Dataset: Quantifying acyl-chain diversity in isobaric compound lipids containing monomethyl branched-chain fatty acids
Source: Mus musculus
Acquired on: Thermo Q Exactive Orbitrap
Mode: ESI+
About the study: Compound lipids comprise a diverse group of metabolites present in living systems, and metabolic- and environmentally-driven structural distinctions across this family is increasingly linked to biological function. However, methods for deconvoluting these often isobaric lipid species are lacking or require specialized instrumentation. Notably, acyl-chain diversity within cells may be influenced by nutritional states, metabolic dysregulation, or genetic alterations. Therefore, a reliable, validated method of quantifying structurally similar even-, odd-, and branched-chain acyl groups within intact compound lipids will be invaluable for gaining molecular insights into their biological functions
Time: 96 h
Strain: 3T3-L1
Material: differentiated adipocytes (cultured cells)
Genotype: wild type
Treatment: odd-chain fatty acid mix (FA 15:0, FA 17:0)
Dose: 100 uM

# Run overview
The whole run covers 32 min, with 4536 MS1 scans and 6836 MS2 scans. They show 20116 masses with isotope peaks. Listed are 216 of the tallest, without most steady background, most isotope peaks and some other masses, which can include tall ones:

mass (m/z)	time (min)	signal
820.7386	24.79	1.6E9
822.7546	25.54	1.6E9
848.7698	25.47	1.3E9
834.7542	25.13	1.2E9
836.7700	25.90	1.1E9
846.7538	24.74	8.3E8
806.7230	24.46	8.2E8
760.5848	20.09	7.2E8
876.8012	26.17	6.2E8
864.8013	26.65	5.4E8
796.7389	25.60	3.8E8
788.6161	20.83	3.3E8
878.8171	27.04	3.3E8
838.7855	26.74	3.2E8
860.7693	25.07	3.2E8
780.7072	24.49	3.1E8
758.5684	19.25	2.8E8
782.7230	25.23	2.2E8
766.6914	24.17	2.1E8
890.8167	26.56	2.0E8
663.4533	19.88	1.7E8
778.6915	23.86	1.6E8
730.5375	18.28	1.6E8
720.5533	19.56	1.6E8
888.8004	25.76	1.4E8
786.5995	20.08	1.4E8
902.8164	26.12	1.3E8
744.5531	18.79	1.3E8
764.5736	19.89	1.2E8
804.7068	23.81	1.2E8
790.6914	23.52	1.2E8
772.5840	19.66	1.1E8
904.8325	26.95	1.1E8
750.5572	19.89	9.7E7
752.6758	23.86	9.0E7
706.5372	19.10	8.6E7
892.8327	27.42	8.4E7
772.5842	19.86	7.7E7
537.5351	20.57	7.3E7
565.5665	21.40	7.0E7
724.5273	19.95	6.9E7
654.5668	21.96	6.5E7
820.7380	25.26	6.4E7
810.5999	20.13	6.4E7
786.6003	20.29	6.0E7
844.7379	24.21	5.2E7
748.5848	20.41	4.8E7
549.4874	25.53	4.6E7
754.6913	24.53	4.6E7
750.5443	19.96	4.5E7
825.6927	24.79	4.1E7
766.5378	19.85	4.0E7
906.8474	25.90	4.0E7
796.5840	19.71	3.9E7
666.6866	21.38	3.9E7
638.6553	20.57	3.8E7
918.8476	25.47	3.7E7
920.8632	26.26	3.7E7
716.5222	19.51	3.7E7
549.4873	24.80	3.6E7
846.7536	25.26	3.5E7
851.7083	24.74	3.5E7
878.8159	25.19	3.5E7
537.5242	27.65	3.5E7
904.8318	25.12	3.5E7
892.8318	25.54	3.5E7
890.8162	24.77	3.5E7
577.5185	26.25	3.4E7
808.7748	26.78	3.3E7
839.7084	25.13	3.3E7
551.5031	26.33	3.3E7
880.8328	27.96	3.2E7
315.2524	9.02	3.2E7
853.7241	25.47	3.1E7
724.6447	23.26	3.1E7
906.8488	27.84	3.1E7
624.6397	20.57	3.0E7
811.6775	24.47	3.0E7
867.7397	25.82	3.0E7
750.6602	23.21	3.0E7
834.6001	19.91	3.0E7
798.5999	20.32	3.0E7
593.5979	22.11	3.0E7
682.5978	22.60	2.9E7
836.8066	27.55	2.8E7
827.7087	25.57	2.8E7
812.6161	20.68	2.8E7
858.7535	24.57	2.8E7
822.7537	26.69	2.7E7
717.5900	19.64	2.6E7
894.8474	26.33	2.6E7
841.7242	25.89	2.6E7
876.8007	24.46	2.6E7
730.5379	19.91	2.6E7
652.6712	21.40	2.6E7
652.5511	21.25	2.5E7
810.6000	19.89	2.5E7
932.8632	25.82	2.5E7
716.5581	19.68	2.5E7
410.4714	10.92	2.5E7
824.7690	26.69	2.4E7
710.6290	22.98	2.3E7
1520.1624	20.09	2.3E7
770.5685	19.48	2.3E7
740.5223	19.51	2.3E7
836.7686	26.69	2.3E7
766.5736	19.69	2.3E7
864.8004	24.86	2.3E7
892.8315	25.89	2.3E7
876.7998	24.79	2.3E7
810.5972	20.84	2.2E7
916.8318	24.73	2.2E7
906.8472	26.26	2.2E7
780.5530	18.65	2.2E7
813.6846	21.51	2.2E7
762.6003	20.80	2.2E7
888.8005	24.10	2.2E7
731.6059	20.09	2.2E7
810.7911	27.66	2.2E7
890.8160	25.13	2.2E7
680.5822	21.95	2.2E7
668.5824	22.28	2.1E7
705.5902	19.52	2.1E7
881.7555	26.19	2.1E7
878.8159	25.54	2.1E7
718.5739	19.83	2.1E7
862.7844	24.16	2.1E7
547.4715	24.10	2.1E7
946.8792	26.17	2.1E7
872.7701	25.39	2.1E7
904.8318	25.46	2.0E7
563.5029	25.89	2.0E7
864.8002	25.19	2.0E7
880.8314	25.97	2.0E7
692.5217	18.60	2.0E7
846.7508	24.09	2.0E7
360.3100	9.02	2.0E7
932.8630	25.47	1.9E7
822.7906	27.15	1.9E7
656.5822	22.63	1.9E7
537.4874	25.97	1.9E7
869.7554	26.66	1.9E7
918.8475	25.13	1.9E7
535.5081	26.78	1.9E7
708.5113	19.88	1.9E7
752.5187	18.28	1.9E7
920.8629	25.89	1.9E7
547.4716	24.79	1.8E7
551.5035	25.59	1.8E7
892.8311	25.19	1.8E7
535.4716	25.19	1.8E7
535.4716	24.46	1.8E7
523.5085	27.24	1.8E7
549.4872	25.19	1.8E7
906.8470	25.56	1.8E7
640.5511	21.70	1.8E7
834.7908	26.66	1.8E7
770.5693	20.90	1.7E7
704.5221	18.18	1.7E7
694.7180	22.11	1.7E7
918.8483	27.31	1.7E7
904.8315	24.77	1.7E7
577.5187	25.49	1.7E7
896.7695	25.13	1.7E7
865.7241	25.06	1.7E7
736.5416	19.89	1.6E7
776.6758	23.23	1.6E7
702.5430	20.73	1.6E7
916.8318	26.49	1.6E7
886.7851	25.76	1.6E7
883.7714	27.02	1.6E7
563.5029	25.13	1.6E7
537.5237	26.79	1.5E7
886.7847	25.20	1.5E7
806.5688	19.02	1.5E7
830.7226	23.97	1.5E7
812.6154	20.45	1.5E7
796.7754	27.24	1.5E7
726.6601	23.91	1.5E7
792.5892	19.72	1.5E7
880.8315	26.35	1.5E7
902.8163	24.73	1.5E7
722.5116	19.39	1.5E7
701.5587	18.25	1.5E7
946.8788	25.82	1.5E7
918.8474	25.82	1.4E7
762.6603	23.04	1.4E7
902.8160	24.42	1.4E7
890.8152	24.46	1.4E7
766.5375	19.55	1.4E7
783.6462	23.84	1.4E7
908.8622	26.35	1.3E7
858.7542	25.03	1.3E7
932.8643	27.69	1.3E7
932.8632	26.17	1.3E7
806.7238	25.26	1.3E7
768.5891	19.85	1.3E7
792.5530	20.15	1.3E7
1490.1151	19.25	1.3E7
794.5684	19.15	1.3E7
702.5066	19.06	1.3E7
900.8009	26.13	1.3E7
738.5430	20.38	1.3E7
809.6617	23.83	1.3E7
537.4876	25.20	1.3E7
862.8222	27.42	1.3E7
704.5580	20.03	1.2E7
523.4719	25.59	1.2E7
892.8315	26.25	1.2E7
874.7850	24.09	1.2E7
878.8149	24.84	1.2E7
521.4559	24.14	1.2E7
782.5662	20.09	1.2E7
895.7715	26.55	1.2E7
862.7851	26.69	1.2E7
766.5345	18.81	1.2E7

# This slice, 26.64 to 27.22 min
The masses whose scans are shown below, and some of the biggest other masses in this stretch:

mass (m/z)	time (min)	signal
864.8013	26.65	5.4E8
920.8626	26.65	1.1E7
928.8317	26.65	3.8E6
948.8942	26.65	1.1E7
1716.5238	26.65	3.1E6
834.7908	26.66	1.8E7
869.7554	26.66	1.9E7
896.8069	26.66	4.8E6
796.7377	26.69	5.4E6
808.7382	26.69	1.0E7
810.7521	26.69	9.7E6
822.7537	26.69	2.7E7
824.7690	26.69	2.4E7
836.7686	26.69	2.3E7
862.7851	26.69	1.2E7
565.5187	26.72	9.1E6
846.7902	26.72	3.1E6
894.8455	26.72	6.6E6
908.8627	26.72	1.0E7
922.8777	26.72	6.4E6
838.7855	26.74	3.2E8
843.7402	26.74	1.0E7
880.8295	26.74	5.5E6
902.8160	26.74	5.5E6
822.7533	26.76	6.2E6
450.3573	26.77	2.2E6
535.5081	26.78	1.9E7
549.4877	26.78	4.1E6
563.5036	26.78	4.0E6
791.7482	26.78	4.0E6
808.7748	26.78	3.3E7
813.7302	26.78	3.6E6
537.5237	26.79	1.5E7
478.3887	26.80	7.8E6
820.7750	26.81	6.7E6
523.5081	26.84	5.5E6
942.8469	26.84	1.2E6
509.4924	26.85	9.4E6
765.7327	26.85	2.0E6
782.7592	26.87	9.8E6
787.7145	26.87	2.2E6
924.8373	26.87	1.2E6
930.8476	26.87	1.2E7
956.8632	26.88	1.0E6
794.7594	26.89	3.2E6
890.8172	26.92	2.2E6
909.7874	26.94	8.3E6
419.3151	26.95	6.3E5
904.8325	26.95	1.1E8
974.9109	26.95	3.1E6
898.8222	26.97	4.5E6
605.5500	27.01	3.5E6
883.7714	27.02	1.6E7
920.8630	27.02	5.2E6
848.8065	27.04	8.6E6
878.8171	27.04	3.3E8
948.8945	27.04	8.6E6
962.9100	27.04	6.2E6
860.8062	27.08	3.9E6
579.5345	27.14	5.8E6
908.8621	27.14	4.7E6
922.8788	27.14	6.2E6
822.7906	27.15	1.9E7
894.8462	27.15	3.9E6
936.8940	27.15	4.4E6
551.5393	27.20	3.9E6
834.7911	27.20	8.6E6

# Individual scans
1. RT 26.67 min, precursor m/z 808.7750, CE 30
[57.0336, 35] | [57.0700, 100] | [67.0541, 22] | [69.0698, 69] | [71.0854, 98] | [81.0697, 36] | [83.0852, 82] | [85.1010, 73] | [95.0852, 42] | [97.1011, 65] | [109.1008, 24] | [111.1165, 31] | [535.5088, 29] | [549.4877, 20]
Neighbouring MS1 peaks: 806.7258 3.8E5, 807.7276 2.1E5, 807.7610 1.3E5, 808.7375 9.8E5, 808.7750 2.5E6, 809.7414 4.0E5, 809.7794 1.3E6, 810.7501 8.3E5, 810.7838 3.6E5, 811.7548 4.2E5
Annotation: Ion C51H102NO5+, likely [M+NH4]+ of C51H98O5; structure open. (p = 0.95). Likely class: Glycerolipids.
Assigned peaks: 57.0336 C3H5O+; 57.0700 C4H9+; 67.0541 C5H7+; 69.0698 C5H9+; 71.0854 C5H11+; 81.0697 C6H9+; 83.0852 C6H11+; 85.1010 C6H13+; 95.0852 C7H11+; 97.1011 C7H13+; 109.1008 C8H13+; 111.1165 C8H15+; 535.5088 C35H67O3+

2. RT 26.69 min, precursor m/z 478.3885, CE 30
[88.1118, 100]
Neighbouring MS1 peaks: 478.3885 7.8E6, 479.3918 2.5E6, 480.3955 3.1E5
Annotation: Ion formula probably C29H52NO4+. A better scan would help confirm this. (p = 0.90).
Assigned peaks: 88.1118 C5H14N+

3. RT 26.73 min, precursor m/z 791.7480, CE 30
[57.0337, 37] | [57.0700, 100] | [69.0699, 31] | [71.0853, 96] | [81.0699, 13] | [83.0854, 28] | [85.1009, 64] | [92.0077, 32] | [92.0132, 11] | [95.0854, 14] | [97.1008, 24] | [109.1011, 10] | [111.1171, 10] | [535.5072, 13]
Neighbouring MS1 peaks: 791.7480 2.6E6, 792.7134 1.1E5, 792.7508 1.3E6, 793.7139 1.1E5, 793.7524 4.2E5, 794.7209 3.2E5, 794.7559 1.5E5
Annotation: Elutes with scan 1, and the two masses fit one molecule, C51H98O5, as [M+NH4]+ there and [M+H]+ here. That would make the ion C51H99O5+.
Assigned peaks: 57.0337 C3H5O+; 57.0700 C4H9+; 69.0699 C5H9+; 71.0853 C5H11+; 81.0699 C6H9+; 83.0854 C6H11+; 85.1009 C6H13+; 95.0854 C7H11+; 97.1008 C7H13+; 109.1011 C8H13+; 111.1171 C8H15+; 535.5072 C35H67O3+

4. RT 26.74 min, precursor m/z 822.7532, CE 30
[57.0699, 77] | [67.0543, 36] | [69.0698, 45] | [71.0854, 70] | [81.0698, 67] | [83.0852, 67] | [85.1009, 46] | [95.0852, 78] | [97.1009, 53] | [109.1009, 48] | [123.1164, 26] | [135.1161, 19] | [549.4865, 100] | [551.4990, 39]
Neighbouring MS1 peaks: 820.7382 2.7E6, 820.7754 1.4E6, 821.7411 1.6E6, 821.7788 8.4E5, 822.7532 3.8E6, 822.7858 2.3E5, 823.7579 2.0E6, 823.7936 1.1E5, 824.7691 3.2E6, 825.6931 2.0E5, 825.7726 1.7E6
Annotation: Lipid: TG 48:1 (C51H96O6, [M+NH4]+).
Assigned peaks: 57.0699 C4H9+; 67.0543 C5H7+; 69.0698 C5H9+; 71.0854 C5H11+; 81.0698 C6H9+; 83.0852 C6H11+; 85.1009 C6H13+; 95.0852 C7H11+; 97.1009 C7H13+; 109.1009 C8H13+; 123.1164 C9H15+; 135.1161 C10H15+; 549.4865 C35H65O4+

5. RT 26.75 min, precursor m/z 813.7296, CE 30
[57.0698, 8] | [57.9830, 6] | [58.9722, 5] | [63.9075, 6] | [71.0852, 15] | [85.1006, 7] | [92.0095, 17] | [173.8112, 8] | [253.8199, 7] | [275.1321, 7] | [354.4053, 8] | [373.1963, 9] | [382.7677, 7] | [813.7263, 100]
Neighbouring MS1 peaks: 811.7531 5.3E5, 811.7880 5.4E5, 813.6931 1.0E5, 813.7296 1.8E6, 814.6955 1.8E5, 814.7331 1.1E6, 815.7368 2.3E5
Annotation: Elutes with scan 1, and the two masses fit one molecule, C51H98O5, as [M+NH4]+ there and [M+Na]+ here. That would make the ion C51H98NaO5+.

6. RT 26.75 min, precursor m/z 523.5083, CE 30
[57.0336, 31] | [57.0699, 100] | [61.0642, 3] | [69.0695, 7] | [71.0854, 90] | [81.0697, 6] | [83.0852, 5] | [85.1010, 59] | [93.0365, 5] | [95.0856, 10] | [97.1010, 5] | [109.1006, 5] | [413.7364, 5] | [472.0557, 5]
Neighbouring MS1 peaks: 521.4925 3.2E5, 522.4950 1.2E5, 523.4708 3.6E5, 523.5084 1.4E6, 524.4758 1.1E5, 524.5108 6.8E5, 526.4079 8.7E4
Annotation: Ion formula probably C34H67O3+. (p = 0.62).
Assigned peaks: 57.0336 C3H5O+; 57.0699 C4H9+; 69.0695 C5H9+; 71.0854 C5H11+; 81.0697 C6H9+; 83.0852 C6H11+; 85.1010 C6H13+; 95.0856 C7H11+; 97.1010 C7H13+; 109.1006 C8H13+

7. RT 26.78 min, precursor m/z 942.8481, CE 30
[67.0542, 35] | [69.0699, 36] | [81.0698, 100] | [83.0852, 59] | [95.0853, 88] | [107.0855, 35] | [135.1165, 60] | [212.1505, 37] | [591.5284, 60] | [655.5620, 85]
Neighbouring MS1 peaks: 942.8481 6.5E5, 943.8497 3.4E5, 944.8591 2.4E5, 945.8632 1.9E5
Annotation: Ion formula probably C60H112NO6+. (p = 0.82).
Assigned peaks: 67.0542 C5H7+; 69.0699 C5H9+; 81.0698 C6H9+; 83.0852 C6H11+; 95.0853 C7H11+; 107.0855 C8H11+; 135.1165 C10H15+

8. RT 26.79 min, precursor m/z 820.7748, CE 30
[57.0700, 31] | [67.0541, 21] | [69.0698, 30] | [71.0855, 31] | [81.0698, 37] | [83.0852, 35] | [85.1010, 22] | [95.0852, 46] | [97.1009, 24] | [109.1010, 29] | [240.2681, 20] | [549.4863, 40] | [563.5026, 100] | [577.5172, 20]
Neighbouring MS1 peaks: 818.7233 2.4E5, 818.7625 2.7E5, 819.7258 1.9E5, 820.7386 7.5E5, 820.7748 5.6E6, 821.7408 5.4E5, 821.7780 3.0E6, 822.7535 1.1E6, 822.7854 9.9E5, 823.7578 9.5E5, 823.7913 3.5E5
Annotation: Ion formula probably C52H102NO5+.
Assigned peaks: 57.0700 C4H9+; 67.0541 C5H7+; 69.0698 C5H9+; 71.0855 C5H11+; 81.0698 C6H9+; 83.0852 C6H11+; 85.1010 C6H13+; 95.0852 C7H11+; 97.1009 C7H13+; 109.1010 C8H13+; 240.2681 C16H34N+; 549.4863 C35H65O4+; 563.5026 C36H67O4+; 577.5172 C37H69O4+

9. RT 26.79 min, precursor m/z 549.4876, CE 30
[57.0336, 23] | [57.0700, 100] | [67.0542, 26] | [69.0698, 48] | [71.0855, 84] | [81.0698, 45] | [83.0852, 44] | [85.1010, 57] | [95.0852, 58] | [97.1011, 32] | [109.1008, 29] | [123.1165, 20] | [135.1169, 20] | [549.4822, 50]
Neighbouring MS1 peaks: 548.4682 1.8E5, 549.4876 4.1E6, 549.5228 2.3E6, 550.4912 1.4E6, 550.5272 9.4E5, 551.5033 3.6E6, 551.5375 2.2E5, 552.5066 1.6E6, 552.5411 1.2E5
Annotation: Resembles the [M+H-H2O]+ spectrum of DG 34:1 (m/z 577.5190); the precursor differs by -C2H4. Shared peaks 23, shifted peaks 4. That gives C35H65O4+.
Assigned peaks: 57.0336 C3H5O+; 57.0700 C4H9+; 67.0542 C5H7+; 69.0698 C5H9+; 71.0855 C5H11+; 81.0698 C6H9+; 83.0852 C6H11+; 85.1010 C6H13+; 95.0852 C7H11+; 97.1011 C7H13+; 109.1008 C8H13+; 123.1165 C9H15+; 135.1169 C10H15+; 549.4822 C35H65O4+ precursor

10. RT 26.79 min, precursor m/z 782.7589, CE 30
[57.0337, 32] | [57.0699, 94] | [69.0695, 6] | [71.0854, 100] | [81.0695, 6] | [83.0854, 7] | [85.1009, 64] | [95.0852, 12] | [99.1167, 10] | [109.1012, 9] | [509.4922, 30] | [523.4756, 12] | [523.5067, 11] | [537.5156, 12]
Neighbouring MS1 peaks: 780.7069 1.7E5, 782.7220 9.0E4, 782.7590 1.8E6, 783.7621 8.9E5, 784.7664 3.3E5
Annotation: Ion C49H100NO5+, likely [M+NH4]+ of C49H96O5; structure open. (p = 0.98). Likely class: Glycerolipids.
Assigned peaks: 57.0337 C3H5O+; 57.0699 C4H9+; 69.0695 C5H9+; 71.0854 C5H11+; 81.0695 C6H9+; 83.0854 C6H11+; 85.1009 C6H13+; 95.0852 C7H11+; 99.1167 C7H15+; 109.1012 C8H13+; 509.4922 C33H65O3+; 523.5067 C34H67O3+

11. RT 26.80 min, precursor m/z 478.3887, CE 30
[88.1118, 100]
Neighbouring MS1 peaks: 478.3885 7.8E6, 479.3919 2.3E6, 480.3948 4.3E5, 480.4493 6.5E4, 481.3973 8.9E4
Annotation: Ion formula probably C29H52NO4+. (p = 0.81).
Assigned peaks: 88.1118 C5H14N+

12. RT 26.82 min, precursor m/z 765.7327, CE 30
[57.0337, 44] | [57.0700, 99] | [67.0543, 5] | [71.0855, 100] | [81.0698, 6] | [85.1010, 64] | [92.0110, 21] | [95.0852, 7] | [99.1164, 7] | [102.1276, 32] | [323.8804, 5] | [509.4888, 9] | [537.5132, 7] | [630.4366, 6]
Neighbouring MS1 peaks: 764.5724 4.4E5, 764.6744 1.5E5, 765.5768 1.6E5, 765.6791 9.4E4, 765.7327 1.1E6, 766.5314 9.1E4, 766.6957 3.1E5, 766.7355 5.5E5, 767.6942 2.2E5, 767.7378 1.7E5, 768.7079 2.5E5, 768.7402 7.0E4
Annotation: Elutes with scan 10, and the two masses fit one molecule, C49H96O5, as [M+NH4]+ there and [M+H]+ here. So this ion is probably C49H97O5+.
Assigned peaks: 57.0337 C3H5O+; 57.0700 C4H9+; 67.0543 C5H7+; 71.0855 C5H11+; 81.0698 C6H9+; 85.1010 C6H13+; 95.0852 C7H11+; 99.1164 C7H15+

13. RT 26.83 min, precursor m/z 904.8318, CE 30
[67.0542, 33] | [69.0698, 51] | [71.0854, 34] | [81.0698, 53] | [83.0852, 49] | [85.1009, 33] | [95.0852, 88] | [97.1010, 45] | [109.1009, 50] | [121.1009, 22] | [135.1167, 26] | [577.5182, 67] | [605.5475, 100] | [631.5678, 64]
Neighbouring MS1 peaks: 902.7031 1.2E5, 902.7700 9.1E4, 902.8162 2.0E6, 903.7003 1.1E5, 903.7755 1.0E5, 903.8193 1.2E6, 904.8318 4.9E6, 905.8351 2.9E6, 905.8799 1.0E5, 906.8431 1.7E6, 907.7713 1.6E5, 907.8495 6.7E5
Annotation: Ion formula C57H110NO6+; adduct and structure open. (p = 1.00). Likely class: Glycerolipids.
Assigned peaks: 67.0542 C5H7+; 69.0698 C5H9+; 71.0854 C5H11+; 81.0698 C6H9+; 83.0852 C6H11+; 85.1009 C6H13+; 95.0852 C7H11+; 97.1010 C7H13+; 109.1009 C8H13+; 121.1009 C9H13+; 135.1167 C10H15+; 577.5182 C37H69O4+; 605.5475 C39H73O4+

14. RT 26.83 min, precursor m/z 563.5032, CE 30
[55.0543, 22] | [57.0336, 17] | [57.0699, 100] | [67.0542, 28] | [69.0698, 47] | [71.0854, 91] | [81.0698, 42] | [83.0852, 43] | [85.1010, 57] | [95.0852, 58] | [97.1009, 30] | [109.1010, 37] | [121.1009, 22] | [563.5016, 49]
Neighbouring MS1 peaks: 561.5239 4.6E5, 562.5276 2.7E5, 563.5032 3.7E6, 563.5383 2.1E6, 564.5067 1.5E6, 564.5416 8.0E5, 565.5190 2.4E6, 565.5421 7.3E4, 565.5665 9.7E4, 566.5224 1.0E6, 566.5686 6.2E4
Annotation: Ion formula C36H67O4+; adduct and structure open. (p = 0.99). Likely class: Glycerolipids.
Assigned peaks: 55.0543 C4H7+; 57.0336 C3H5O+; 57.0699 C4H9+; 67.0542 C5H7+; 69.0698 C5H9+; 71.0854 C5H11+; 81.0698 C6H9+; 83.0852 C6H11+; 85.1010 C6H13+; 95.0852 C7H11+; 97.1009 C7H13+; 109.1010 C8H13+; 121.1009 C9H13+; 563.5016 C36H67O4+ precursor

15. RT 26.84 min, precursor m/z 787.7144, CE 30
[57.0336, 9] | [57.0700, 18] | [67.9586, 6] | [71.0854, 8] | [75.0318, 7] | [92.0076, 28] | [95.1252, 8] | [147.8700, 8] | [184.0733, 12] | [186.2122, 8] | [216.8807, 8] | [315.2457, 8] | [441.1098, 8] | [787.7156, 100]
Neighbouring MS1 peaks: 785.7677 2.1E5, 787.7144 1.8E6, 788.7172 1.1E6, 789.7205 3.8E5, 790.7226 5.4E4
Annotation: Elutes with scan 10, and together they fit one molecule, C49H96O5, as [M+NH4]+ there and [M+Na]+ here. Going by this scan only: By mass alone: 71.0854 C5H11+, 57.0700 C4H9+, 57.0336 C3H5O+.

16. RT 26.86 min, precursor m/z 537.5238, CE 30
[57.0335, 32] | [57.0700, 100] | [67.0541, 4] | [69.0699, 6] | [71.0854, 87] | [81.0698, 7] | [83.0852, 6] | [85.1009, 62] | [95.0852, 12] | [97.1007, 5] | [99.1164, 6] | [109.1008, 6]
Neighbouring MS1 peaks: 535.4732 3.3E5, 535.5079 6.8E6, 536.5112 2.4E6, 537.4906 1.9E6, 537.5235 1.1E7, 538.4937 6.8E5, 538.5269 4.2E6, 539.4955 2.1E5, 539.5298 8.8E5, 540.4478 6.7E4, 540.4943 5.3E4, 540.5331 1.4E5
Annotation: Ion formula probably C35H69O3+. (p = 0.60).
Assigned peaks: 57.0335 C3H5O+; 57.0700 C4H9+; 69.0699 C5H9+; 71.0854 C5H11+; 81.0698 C6H9+; 83.0852 C6H11+; 85.1009 C6H13+; 95.0852 C7H11+; 97.1007 C7H13+; 99.1164 C7H15+; 109.1008 C8H13+

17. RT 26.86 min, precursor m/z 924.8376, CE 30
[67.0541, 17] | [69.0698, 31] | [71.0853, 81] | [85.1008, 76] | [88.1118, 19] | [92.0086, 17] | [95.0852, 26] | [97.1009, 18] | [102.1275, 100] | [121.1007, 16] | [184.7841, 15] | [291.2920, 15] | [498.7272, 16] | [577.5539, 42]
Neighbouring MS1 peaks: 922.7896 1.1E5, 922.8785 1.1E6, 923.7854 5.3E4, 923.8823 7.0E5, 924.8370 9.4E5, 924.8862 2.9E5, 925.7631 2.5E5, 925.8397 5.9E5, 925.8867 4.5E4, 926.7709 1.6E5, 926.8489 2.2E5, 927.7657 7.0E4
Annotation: Ion formula probably C60H110NO5+. This ion alone may not settle the call. (p = 0.63).
Assigned peaks: 67.0541 C5H7+; 69.0698 C5H9+; 71.0853 C5H11+; 85.1008 C6H13+; 88.1118 C5H14N+; 95.0852 C7H11+; 97.1009 C7H13+; 102.1275 C6H16N+; 121.1007 C9H13+; 577.5539 C38H73O3+

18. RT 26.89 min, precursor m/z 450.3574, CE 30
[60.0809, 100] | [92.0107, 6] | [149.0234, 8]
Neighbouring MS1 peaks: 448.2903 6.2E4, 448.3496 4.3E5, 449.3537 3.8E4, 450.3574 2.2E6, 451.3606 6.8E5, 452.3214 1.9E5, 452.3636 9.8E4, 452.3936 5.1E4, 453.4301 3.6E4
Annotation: Ion formula C27H48NO4+; adduct and structure open. (p = 0.97).
Assigned peaks: 60.0809 C3H10N+; 149.0234 C8H5O3+

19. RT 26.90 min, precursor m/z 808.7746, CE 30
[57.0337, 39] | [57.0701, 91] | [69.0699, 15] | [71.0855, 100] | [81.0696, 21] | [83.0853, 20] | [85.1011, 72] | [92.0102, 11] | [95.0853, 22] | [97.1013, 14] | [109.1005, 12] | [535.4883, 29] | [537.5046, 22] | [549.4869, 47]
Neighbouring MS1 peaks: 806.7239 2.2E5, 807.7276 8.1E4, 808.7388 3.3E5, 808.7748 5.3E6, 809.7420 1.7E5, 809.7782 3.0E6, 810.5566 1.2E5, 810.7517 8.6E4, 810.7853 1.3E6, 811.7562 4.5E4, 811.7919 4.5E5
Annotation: Ion C51H102NO5+, likely [M+NH4]+ of C51H98O5; structure open. (p = 0.95).
Assigned peaks: 57.0337 C3H5O+; 57.0701 C4H9+; 69.0699 C5H9+; 71.0855 C5H11+; 81.0696 C6H9+; 83.0853 C6H11+; 85.1011 C6H13+; 95.0853 C7H11+; 97.1013 C7H13+; 109.1005 C8H13+

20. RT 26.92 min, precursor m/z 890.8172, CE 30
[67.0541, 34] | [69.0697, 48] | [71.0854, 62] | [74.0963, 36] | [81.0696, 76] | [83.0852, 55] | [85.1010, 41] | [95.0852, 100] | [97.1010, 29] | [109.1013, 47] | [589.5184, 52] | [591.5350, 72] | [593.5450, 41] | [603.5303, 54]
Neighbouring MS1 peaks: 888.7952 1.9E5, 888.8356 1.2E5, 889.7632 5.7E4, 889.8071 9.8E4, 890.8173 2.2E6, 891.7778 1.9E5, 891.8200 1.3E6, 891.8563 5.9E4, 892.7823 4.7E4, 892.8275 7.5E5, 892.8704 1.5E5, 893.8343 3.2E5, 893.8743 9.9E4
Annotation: Ion formula C56H108NO6+; adduct and structure open. (p = 0.99).
Assigned peaks: 67.0541 C5H7+; 69.0697 C5H9+; 71.0854 C5H11+; 81.0696 C6H9+; 83.0852 C6H11+; 85.1010 C6H13+; 95.0852 C7H11+; 97.1010 C7H13+; 109.1013 C8H13+; 589.5184 C38H69O4+; 591.5350 C38H71O4+

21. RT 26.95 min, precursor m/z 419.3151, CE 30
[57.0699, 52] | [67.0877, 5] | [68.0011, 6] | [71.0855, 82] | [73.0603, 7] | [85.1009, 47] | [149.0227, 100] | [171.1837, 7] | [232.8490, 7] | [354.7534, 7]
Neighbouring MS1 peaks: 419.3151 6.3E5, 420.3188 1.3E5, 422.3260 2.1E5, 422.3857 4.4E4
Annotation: Ion formula C26H43O4+; adduct and structure open. (p = 1.00). Likely class: Benzene and substituted derivatives.
Assigned peaks: 57.0699 C4H9+; 71.0855 C5H11+; 85.1009 C6H13+; 149.0227 C8H5O3+

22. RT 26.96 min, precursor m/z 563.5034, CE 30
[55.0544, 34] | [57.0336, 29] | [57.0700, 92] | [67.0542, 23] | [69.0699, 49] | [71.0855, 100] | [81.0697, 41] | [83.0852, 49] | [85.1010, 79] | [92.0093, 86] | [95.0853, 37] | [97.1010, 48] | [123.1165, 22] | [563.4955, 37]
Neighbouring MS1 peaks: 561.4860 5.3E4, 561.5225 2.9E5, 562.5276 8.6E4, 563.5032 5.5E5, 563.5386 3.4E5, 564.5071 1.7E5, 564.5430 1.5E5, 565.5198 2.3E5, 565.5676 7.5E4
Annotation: Ion C36H67O4+, likely [M+H-H2O]+ of C36H68O5; structure open. (p = 0.91).
Assigned peaks: 55.0544 C4H7+; 57.0336 C3H5O+; 57.0700 C4H9+; 67.0542 C5H7+; 69.0699 C5H9+; 71.0855 C5H11+; 81.0697 C6H9+; 83.0852 C6H11+; 85.1010 C6H13+; 95.0853 C7H11+; 97.1010 C7H13+; 123.1165 C9H15+; 563.4955 C36H67O4+ precursor

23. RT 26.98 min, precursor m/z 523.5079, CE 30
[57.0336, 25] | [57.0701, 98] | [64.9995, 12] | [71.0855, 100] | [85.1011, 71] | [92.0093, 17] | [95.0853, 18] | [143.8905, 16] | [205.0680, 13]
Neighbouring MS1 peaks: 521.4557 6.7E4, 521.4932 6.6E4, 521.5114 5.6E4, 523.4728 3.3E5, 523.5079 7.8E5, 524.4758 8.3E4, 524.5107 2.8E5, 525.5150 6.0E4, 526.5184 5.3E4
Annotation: Elutes with scan 10, which has this ion among its fragments, so it may be a piece formed before the scan. From this scan alone: Ion formula probably C34H67O3+. (p = 0.62).
Assigned peaks: 57.0336 C3H5O+; 57.0701 C4H9+; 71.0855 C5H11+; 85.1011 C6H13+; 95.0853 C7H11+

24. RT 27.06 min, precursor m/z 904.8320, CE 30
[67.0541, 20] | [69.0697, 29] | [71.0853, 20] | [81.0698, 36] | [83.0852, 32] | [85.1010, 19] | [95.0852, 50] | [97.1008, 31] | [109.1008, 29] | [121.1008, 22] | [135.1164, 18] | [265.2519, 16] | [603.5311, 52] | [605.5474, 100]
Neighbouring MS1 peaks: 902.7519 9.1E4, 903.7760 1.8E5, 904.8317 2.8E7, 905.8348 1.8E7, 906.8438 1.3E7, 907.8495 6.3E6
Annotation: Level 3: TG 54:2 | C57H106O6 | [M+NH4]+.
Assigned peaks: 67.0541 C5H7+; 69.0697 C5H9+; 71.0853 C5H11+; 81.0698 C6H9+; 83.0852 C6H11+; 85.1010 C6H13+; 95.0852 C7H11+; 97.1008 C7H13+; 109.1008 C8H13+; 121.1008 C9H13+; 135.1164 C10H15+; 265.2519 C18H33O+; 605.5474 C39H73O4+

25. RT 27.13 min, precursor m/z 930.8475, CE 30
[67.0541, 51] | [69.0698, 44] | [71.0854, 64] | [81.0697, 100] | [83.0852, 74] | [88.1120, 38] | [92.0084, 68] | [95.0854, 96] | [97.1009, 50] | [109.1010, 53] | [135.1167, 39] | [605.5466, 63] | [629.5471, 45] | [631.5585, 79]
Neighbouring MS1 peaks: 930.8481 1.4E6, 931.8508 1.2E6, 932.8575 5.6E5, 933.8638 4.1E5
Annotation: Ion formula C59H112NO6+; adduct and structure open. (p = 0.98). Likely class: Glycerolipids.
Assigned peaks: 67.0541 C5H7+; 69.0698 C5H9+; 71.0854 C5H11+; 81.0697 C6H9+; 83.0852 C6H11+; 95.0854 C7H11+; 97.1009 C7H13+; 109.1010 C8H13+; 135.1167 C10H15+; 629.5471 C41H73O4+

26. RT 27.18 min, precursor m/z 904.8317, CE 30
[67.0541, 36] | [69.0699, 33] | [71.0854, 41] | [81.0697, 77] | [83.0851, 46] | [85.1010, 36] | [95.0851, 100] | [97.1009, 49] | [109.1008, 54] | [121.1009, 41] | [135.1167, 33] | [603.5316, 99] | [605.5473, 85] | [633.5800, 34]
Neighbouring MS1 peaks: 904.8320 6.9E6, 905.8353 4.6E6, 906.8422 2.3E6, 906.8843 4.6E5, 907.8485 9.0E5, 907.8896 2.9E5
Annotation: Ion formula C57H110NO6+; adduct and structure open. (p = 1.00). Likely class: Glycerolipids.
Assigned peaks: 67.0541 C5H7+; 69.0699 C5H9+; 71.0854 C5H11+; 81.0697 C6H9+; 83.0851 C6H11+; 85.1010 C6H13+; 95.0851 C7H11+; 97.1009 C7H13+; 109.1008 C8H13+; 121.1009 C9H13+; 135.1167 C10H15+; 603.5316 C39H71O4+; 605.5473 C39H73O4+; 633.5800 C41H77O4+

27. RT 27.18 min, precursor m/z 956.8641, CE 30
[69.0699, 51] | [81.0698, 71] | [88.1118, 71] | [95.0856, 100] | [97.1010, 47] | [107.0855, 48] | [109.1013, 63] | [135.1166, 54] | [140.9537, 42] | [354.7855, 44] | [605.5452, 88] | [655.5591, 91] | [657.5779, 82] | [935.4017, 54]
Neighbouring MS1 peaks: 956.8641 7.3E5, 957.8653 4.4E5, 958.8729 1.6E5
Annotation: Ion formula C61H114NO6+; adduct and structure open. (p = 1.00).
Assigned peaks: 69.0699 C5H9+; 81.0698 C6H9+; 95.0856 C7H11+; 97.1010 C7H13+; 107.0855 C8H11+; 109.1013 C8H13+; 135.1166 C10H15+; 657.5779 C43H77O4+

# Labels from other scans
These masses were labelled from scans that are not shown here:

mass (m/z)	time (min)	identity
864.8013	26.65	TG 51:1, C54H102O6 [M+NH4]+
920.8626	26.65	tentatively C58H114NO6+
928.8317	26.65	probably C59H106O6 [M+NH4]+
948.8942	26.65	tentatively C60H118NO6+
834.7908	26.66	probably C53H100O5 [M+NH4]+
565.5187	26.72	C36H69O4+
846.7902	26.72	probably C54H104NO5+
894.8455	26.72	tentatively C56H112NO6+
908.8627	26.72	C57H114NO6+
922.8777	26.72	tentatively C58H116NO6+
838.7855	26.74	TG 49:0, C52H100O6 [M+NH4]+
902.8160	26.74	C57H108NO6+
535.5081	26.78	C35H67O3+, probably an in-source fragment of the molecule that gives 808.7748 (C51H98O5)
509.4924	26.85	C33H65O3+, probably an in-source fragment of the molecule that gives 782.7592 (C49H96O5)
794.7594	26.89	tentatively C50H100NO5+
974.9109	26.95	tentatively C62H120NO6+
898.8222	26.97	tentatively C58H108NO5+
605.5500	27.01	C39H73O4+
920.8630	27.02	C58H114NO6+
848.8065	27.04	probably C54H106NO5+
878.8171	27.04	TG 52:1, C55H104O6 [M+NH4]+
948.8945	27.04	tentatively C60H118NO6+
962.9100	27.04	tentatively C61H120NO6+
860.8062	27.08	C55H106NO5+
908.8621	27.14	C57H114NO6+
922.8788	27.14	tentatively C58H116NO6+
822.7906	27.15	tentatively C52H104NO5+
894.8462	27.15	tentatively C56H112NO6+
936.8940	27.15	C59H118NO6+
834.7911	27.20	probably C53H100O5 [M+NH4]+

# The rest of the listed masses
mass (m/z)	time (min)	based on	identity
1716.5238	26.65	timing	probably [2M+Na]+ of the molecule that gives 864.8013 (TG 51:1)
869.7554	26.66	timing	probably [M+Na]+ of the molecule that gives 864.8013 (TG 51:1)
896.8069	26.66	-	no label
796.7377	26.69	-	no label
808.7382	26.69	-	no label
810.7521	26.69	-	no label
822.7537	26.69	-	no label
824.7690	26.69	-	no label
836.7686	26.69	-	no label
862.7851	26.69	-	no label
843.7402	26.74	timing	probably [M+Na]+ of the molecule that gives 838.7855 (TG 49:0)
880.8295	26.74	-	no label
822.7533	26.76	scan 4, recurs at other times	TG 48:1, C51H96O6 [M+NH4]+ (perhaps background, or a peak's tail)
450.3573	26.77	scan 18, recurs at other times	C27H48NO4+ (perhaps background, or a peak's tail)
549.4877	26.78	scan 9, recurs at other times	C35H65O4+ (perhaps background, or a peak's tail)
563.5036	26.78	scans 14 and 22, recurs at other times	probably C36H68O5 [M+H-H2O]+ (perhaps background, or a peak's tail)
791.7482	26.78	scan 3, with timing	probably [M+H]+ of the molecule that gives 808.7748 (C51H98O5)
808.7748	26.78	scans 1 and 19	probably C51H98O5 [M+NH4]+
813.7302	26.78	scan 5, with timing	probably [M+Na]+ of the molecule that gives 808.7748 (C51H98O5)
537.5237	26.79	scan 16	tentatively C35H69O3+
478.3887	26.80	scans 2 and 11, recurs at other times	tentatively C29H52NO4+ (perhaps background, or a peak's tail)
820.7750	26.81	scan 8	tentatively C52H102NO5+
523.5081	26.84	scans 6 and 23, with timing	C34H67O3+, probably an in-source fragment of the molecule that gives 782.7592 (C49H96O5)
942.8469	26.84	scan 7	tentatively C60H112NO6+
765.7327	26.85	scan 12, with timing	probably [M+H]+ of the molecule that gives 782.7592 (C49H96O5)
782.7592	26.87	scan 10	probably C49H96O5 [M+NH4]+
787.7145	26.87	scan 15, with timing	probably [M+Na]+ of the molecule that gives 782.7592 (C49H96O5)
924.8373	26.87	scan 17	tentatively C60H110NO5+
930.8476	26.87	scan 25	C59H112NO6+
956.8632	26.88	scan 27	C61H114NO6+
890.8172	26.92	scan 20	C56H108NO6+
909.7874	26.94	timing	probably [M+Na]+ of the molecule that gives 904.8325 (TG 54:2)
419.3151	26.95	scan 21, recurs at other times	C26H43O4+ (perhaps background, or a peak's tail)
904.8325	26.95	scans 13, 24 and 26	TG 54:2, C57H106O6 [M+NH4]+
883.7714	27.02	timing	probably [M+Na]+ of the molecule that gives 878.8171 (TG 52:1)
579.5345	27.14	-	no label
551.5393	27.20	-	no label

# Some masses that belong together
- At 26.65 min, 3 masses probably come from one molecule, TG 51:1 (C54H102O6): 864.8013 [M+NH4]+, 869.7554 [M+Na]+ and 1716.5238 [2M+Na]+.
- At 26.74 min, 2 masses probably come from one molecule, TG 49:0 (C52H100O6): 838.7855 [M+NH4]+ and 843.7402 [M+Na]+.
- At 26.78 min, 4 masses probably come from one molecule, C51H98O5: 808.7748 [M+NH4]+, 791.7482 [M+H]+, 813.7302 [M+Na]+ and 535.5081 fragment.
- At 26.87 min, 5 masses probably come from one molecule, C49H96O5: 782.7592 [M+NH4]+, 765.7327 [M+H]+, 787.7145 [M+Na]+, 509.4924 fragment and 523.5081 fragment.
- At 26.95 min, 2 masses probably come from one molecule, TG 54:2 (C57H106O6): 904.8325 [M+NH4]+ and 909.7874 [M+Na]+.
- At 27.04 min, 2 masses probably come from one molecule, TG 52:1 (C55H104O6): 878.8171 [M+NH4]+ and 883.7714 [M+Na]+.